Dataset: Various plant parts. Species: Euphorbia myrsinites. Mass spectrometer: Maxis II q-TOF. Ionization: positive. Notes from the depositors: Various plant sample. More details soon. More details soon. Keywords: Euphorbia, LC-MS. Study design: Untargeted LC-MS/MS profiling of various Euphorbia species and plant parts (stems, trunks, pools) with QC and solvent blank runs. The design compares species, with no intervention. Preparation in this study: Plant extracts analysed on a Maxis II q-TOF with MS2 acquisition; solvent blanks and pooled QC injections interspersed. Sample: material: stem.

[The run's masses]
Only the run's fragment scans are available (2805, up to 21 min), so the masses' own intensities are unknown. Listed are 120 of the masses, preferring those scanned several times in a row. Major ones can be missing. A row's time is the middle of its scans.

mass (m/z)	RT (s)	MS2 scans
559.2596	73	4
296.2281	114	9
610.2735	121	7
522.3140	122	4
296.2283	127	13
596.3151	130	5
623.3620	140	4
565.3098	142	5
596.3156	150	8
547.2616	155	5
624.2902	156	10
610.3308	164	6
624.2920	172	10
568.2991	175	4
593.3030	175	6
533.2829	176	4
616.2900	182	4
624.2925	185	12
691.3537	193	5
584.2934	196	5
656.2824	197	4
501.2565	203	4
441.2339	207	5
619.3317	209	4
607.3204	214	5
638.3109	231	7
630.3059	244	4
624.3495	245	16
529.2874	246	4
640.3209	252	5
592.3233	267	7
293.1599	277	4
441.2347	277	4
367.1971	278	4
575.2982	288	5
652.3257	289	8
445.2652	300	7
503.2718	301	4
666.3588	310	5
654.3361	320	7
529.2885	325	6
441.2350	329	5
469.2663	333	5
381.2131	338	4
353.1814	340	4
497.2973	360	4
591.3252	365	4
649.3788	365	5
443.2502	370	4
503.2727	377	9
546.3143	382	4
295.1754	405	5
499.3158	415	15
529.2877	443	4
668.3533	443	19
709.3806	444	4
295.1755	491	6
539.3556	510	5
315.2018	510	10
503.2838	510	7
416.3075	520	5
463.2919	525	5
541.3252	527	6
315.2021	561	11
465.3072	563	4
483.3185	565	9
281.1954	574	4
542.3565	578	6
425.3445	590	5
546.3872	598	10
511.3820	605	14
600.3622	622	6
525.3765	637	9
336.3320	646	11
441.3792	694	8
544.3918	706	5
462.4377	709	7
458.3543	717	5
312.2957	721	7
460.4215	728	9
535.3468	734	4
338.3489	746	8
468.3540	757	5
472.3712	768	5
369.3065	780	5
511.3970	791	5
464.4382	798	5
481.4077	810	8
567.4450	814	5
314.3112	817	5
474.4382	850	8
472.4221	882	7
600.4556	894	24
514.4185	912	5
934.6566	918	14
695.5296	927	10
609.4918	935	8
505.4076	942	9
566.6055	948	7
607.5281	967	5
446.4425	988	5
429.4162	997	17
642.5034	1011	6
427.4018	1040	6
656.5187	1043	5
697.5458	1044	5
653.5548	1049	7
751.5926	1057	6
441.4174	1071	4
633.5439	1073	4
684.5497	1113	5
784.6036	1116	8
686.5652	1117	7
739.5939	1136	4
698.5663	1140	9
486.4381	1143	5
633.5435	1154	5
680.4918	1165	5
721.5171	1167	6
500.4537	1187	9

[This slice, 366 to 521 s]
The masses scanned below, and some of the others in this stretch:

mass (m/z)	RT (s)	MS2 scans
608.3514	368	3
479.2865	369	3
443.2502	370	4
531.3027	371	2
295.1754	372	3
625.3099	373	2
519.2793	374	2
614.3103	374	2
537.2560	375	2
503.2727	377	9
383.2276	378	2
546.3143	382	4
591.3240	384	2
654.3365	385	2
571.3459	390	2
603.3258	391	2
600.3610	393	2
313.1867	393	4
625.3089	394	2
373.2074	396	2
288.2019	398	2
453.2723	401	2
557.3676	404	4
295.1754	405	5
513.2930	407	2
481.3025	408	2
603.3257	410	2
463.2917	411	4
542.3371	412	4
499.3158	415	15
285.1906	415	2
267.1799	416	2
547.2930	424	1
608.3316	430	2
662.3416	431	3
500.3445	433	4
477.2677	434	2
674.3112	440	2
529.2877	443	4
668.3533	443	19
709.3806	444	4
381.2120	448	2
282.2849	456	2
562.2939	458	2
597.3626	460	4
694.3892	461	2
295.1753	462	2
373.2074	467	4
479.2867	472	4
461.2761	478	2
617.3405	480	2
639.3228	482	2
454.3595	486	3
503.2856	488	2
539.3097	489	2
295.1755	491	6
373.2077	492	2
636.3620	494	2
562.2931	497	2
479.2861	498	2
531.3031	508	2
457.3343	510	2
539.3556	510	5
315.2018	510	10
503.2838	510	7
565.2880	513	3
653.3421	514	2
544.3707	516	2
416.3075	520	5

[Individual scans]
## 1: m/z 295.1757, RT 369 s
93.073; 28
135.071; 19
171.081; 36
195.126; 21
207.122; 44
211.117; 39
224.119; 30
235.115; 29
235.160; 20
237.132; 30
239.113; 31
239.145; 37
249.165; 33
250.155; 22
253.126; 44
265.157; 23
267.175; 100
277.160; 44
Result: Losses from the precursor: C3H6 to 253.126, CH3NO to 250.155, C4H8 to 239.113.

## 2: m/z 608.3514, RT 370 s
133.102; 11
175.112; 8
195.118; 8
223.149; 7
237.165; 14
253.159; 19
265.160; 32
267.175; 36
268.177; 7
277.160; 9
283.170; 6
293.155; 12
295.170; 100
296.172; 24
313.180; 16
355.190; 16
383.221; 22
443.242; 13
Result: Ranked ion formulas (unconfirmed): C29H55NO10P+ 0.08.

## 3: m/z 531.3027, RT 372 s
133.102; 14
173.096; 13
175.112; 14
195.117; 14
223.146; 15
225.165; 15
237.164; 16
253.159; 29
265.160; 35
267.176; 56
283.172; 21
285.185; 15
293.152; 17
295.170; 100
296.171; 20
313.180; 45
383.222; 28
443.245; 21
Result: Tentative composition C29H43N2O7+. Another ion of the same compound would help confirm this.
Fragment ions: m/z 133.102 C10H13+ | m/z 173.096 C12H13O+ | m/z 175.112 C12H15O+ | m/z 195.117 C15H15+ | m/z 225.165 C17H21+ | m/z 237.164 C18H21+ | m/z 253.159 C18H21O+ | m/z 265.160 C19H21O+ | m/z 267.176 C19H23O+ | m/z 283.172 C12H27O7+ | m/z 285.185 C19H25O2+ | m/z 295.170 C20H23O2+ | m/z 313.180 C20H25O3+ | m/z 383.222 C24H31O4+

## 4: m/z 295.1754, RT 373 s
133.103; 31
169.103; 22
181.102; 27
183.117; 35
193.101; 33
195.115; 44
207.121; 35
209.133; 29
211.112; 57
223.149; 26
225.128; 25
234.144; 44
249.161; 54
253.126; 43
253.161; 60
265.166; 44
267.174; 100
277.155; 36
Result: Ranked ion formulas (unconfirmed): C17H27O2S+ 0.15. Losses from the precursor: CH2O to 265.166, C3H6 to 253.126.

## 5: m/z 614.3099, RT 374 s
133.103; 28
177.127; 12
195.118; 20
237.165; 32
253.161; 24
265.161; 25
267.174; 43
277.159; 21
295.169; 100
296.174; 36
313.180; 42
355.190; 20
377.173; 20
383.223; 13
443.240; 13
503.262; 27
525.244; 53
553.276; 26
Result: Ranked ion formulas (unconfirmed): C37H44NO7+ 0.21; C30H49NO10P+ 0.18.

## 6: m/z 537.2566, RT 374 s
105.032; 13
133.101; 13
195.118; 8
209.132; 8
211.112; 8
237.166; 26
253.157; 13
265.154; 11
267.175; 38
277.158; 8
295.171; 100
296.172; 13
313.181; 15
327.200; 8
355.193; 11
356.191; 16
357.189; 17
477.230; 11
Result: Losses from the precursor: C6H12O6 to 357.189. Fragments with one fitting formula: 133.101 C10H13+.

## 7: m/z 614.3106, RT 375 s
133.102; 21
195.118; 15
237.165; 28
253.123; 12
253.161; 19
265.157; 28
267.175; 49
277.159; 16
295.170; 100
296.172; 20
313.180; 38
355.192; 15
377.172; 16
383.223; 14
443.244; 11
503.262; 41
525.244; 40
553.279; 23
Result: Ranked ion formulas (unconfirmed): C30H49NO10P+ 0.14; C37H44NO7+ 0.12.

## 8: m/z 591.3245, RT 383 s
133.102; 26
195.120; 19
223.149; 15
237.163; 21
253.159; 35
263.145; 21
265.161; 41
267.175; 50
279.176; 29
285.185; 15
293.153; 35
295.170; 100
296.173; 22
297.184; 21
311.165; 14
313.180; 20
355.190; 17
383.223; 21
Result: Tentative composition C31H47N2O9+. Another ion of the same compound would help confirm this.
Fragment ions: m/z 133.102 C10H13+ | m/z 223.149 C17H19+ | m/z 237.163 C18H21+ | m/z 253.159 C18H21O+ | m/z 263.145 C19H19O+ | m/z 267.175 C19H23O+ | m/z 279.176 C20H23O+ | m/z 285.185 C19H25O2+ | m/z 293.153 C20H21O2+ | m/z 295.170 C20H23O2+ | m/z 297.184 C20H25O2+ | m/z 311.165 C20H23O3+ | m/z 313.180 C20H25O3+ | m/z 355.190 C22H27O4+

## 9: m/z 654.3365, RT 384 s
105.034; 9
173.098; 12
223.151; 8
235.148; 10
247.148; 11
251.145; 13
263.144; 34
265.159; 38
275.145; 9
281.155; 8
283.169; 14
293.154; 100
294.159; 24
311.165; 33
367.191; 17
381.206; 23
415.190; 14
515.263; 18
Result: Ranked ion formulas (unconfirmed): C33H53NO10P+ 0.14.

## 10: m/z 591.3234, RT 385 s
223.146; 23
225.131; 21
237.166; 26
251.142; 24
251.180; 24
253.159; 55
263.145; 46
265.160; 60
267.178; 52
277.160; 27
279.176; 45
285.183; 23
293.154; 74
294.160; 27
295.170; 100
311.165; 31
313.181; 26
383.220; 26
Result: Ranked ion formulas (unconfirmed): C25H51O15+ 0.43.

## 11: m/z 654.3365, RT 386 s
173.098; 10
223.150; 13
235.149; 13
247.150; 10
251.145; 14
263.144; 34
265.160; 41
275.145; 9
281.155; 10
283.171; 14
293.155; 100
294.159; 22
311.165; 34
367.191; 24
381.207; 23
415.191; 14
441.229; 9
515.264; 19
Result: Ranked ion formulas (unconfirmed): C33H53NO10P+ 0.15.

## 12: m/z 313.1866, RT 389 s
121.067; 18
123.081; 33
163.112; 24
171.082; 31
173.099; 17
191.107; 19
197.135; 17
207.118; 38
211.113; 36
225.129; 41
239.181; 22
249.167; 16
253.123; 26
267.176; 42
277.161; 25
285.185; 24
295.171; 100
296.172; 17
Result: Ranked ion formulas (unconfirmed): C17H29O3S+ 0.19.

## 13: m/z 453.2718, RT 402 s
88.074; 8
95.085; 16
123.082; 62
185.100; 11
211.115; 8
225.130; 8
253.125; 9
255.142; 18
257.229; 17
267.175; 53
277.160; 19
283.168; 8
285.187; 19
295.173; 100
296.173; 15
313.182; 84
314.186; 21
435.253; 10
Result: Fragments with one fitting formula: 123.082 C8H11O+, 88.074 C4H10NO+.

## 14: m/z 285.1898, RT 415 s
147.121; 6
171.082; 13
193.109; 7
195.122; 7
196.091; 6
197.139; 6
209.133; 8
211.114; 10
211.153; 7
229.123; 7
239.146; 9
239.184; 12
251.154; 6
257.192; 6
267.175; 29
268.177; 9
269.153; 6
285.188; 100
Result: Ranked ion formulas (unconfirmed): C16H29O2S+ 0.11. Losses from the precursor: CH2O2 to 239.184, C2H6O to 239.146.

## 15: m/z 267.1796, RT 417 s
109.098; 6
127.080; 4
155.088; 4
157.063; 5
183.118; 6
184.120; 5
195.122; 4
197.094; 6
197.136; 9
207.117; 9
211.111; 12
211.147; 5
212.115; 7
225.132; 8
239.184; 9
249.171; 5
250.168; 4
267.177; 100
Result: Losses from the precursor: H2O to 249.171, CO to 239.184, C3H6 to 225.132.

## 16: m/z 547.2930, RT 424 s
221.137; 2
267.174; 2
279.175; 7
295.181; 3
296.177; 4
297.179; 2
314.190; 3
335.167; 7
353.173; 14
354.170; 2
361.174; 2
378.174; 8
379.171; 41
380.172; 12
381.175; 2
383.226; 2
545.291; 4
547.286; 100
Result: Tentative composition C30H43O9+. This scan alone may not settle the call.
Fragment ions: m/z 221.137 C10H21O5+ | m/z 267.174 C19H23O+ | m/z 279.175 C20H23O+ | m/z 335.167 C15H27O8+ | m/z 353.173 C22H25O4+ | m/z 379.171 C20H27O7+ | m/z 383.226 C17H35O9+ | m/z 547.286 precursor

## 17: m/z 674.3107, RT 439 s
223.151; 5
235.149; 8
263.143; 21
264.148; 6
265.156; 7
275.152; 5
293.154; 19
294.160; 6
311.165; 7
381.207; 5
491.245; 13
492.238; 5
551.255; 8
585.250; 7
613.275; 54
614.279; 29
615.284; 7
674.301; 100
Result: Unknown.

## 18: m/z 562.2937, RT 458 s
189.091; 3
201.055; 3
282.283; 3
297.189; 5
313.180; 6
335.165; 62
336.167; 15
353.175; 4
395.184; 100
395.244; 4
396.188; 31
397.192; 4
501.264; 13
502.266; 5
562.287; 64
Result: Ranked ion formulas (unconfirmed): C30H45NO7P+ 0.17.

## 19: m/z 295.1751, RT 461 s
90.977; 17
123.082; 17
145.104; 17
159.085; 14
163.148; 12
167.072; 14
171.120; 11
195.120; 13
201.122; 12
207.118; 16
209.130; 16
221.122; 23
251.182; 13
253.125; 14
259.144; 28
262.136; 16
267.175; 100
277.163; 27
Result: Ranked ion formulas (unconfirmed): C17H27O2S+ 0.37. Losses from the precursor: H2O to 277.163. Fragments with one fitting formula: 163.148 C12H19+.

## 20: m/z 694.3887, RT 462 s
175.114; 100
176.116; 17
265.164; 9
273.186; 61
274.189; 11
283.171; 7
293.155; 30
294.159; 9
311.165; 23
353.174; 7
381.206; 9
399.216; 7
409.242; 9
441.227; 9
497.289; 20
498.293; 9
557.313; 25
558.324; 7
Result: Tentative composition C36H56NO12+.
Fragment ions: m/z 265.164 C12H25O6+ | m/z 273.186 C18H25O2+ | m/z 293.155 C20H21O2+ | m/z 311.165 C20H23O3+ | m/z 353.174 C22H25O4+ | m/z 381.206 C24H29O4+ | m/z 399.216 C24H31O5+ | m/z 409.242 C19H37O9+ | m/z 557.313 C32H45O8+

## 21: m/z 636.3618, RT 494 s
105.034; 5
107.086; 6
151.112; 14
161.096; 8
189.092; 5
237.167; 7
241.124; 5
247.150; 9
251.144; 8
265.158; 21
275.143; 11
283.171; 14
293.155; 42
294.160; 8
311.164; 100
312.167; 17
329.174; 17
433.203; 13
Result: Ranked ion formulas (unconfirmed): C30H54NO13+ 0.26.

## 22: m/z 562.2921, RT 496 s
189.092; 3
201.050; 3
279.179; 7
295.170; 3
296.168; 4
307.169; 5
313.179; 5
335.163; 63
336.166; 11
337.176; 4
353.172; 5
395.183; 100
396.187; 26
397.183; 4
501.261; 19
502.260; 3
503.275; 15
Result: Ranked ion formulas (unconfirmed): C30H45NO7P+ 0.19.

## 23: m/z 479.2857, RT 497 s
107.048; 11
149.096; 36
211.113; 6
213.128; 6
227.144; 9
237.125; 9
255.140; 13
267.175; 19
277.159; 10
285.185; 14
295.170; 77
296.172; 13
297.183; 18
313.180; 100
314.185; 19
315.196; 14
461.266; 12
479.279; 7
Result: Ranked ion formulas (unconfirmed): C29H39N2O4+ 0.11; C27H43O5S+ 0.09.

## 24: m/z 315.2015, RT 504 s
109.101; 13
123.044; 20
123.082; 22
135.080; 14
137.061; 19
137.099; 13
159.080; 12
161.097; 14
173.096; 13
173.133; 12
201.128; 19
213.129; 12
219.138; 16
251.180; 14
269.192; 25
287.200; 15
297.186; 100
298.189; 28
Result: Fragments with one fitting formula: 123.082 C8H11O+.

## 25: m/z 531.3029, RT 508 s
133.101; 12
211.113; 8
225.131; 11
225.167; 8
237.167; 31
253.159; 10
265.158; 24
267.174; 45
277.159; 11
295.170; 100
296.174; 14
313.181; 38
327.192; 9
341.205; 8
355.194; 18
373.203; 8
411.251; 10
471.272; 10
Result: Tentative composition C30H43O8+.
Fragment ions: m/z 133.101 C10H13+ | m/z 211.113 C15H15O+ | m/z 225.131 C9H21O6+ | m/z 237.167 C11H25O5+ | m/z 253.159 C18H21O+ | m/z 265.158 C19H21O+ | m/z 267.174 C19H23O+ | m/z 277.159 C20H21O+ | m/z 295.170 C20H23O2+ | m/z 313.181 C20H25O3+ | m/z 327.192 C21H27O3+ | m/z 355.194 C22H27O4+ | m/z 373.203 C22H29O5+ | m/z 411.251 C26H35O4+ | m/z 471.272 C28H39O6+ loss of C2H4O2

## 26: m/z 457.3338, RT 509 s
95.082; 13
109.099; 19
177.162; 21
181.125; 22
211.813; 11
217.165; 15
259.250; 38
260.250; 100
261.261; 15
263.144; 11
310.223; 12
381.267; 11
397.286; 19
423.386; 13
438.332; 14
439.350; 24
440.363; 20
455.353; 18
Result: Tentative composition C29H45O4+. Another ion of the same compound would help confirm this. Much of the strong signal is not assigned to this ion.

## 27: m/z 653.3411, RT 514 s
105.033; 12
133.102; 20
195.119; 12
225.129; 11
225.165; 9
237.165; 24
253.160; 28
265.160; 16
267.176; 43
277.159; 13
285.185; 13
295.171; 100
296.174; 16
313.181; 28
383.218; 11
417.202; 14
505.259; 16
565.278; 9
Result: C37H49O10+; most likely C37H48O10 as [M+H]+. No structure assigned.
Fragment ions: m/z 105.033 C7H5O+ | m/z 133.102 C10H13+ | m/z 195.119 C15H15+ | m/z 225.129 C16H17O+ | m/z 225.165 C17H21+ | m/z 237.165 C18H21+ | m/z 253.160 C18H21O+ | m/z 265.160 C19H21O+ | m/z 267.176 C19H23O+ | m/z 277.159 C20H21O+ | m/z 285.185 C19H25O2+ | m/z 295.171 C20H23O2+ | m/z 313.181 C20H25O3+ | m/z 383.218 C24H31O4+ | m/z 417.202 C27H29O4+ | m/z 505.259 C31H37O6+ | m/z 565.278 C33H41O8+ loss of C4H8O2

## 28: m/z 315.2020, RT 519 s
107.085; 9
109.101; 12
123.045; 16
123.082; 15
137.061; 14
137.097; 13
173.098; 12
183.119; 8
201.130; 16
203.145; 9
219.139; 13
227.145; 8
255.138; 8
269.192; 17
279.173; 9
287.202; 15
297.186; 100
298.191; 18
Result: Fragments with one fitting formula: 123.082 C8H11O+, 109.101 C8H13+.

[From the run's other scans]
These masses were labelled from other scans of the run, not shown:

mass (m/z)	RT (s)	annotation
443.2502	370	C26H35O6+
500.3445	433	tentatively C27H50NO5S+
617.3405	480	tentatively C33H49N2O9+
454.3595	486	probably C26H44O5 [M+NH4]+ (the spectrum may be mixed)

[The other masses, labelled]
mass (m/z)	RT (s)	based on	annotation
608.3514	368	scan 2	unlabelled
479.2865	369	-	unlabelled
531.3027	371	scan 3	tentatively C29H43N2O7+
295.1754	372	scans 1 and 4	unlabelled
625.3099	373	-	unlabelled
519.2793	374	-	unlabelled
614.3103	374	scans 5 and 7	unlabelled
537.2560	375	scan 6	unlabelled
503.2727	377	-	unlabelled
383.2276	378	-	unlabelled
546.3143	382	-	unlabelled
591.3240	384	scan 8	tentatively C31H47N2O9+
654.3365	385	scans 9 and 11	unlabelled
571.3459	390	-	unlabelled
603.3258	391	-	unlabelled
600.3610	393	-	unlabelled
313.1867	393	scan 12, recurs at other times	unlabelled (perhaps background, or a peak's tail)
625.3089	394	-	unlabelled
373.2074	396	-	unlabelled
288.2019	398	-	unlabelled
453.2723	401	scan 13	unlabelled
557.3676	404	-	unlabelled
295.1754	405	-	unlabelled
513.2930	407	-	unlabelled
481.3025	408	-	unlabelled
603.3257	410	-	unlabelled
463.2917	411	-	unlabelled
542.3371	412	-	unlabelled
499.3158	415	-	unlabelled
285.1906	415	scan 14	unlabelled
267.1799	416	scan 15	unlabelled
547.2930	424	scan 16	tentatively C30H43O9+
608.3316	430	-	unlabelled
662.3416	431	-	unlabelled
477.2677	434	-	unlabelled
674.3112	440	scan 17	unlabelled
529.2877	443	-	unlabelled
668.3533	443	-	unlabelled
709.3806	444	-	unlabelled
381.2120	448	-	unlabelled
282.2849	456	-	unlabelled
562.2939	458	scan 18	unlabelled
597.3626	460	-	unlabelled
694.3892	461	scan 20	tentatively C36H56NO12+
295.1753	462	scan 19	unlabelled
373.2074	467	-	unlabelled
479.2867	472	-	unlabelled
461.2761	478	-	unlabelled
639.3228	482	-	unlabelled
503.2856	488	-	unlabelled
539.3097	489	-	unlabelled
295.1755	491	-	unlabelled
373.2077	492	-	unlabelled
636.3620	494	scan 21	unlabelled
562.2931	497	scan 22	unlabelled
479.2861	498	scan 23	unlabelled
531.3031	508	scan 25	tentatively C30H43O8+
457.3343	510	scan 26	tentatively C29H45O4+ (the spectrum may be mixed)
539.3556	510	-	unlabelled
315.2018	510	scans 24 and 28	unlabelled
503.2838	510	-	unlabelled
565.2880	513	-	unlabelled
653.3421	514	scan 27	probably C37H48O10 [M+H]+
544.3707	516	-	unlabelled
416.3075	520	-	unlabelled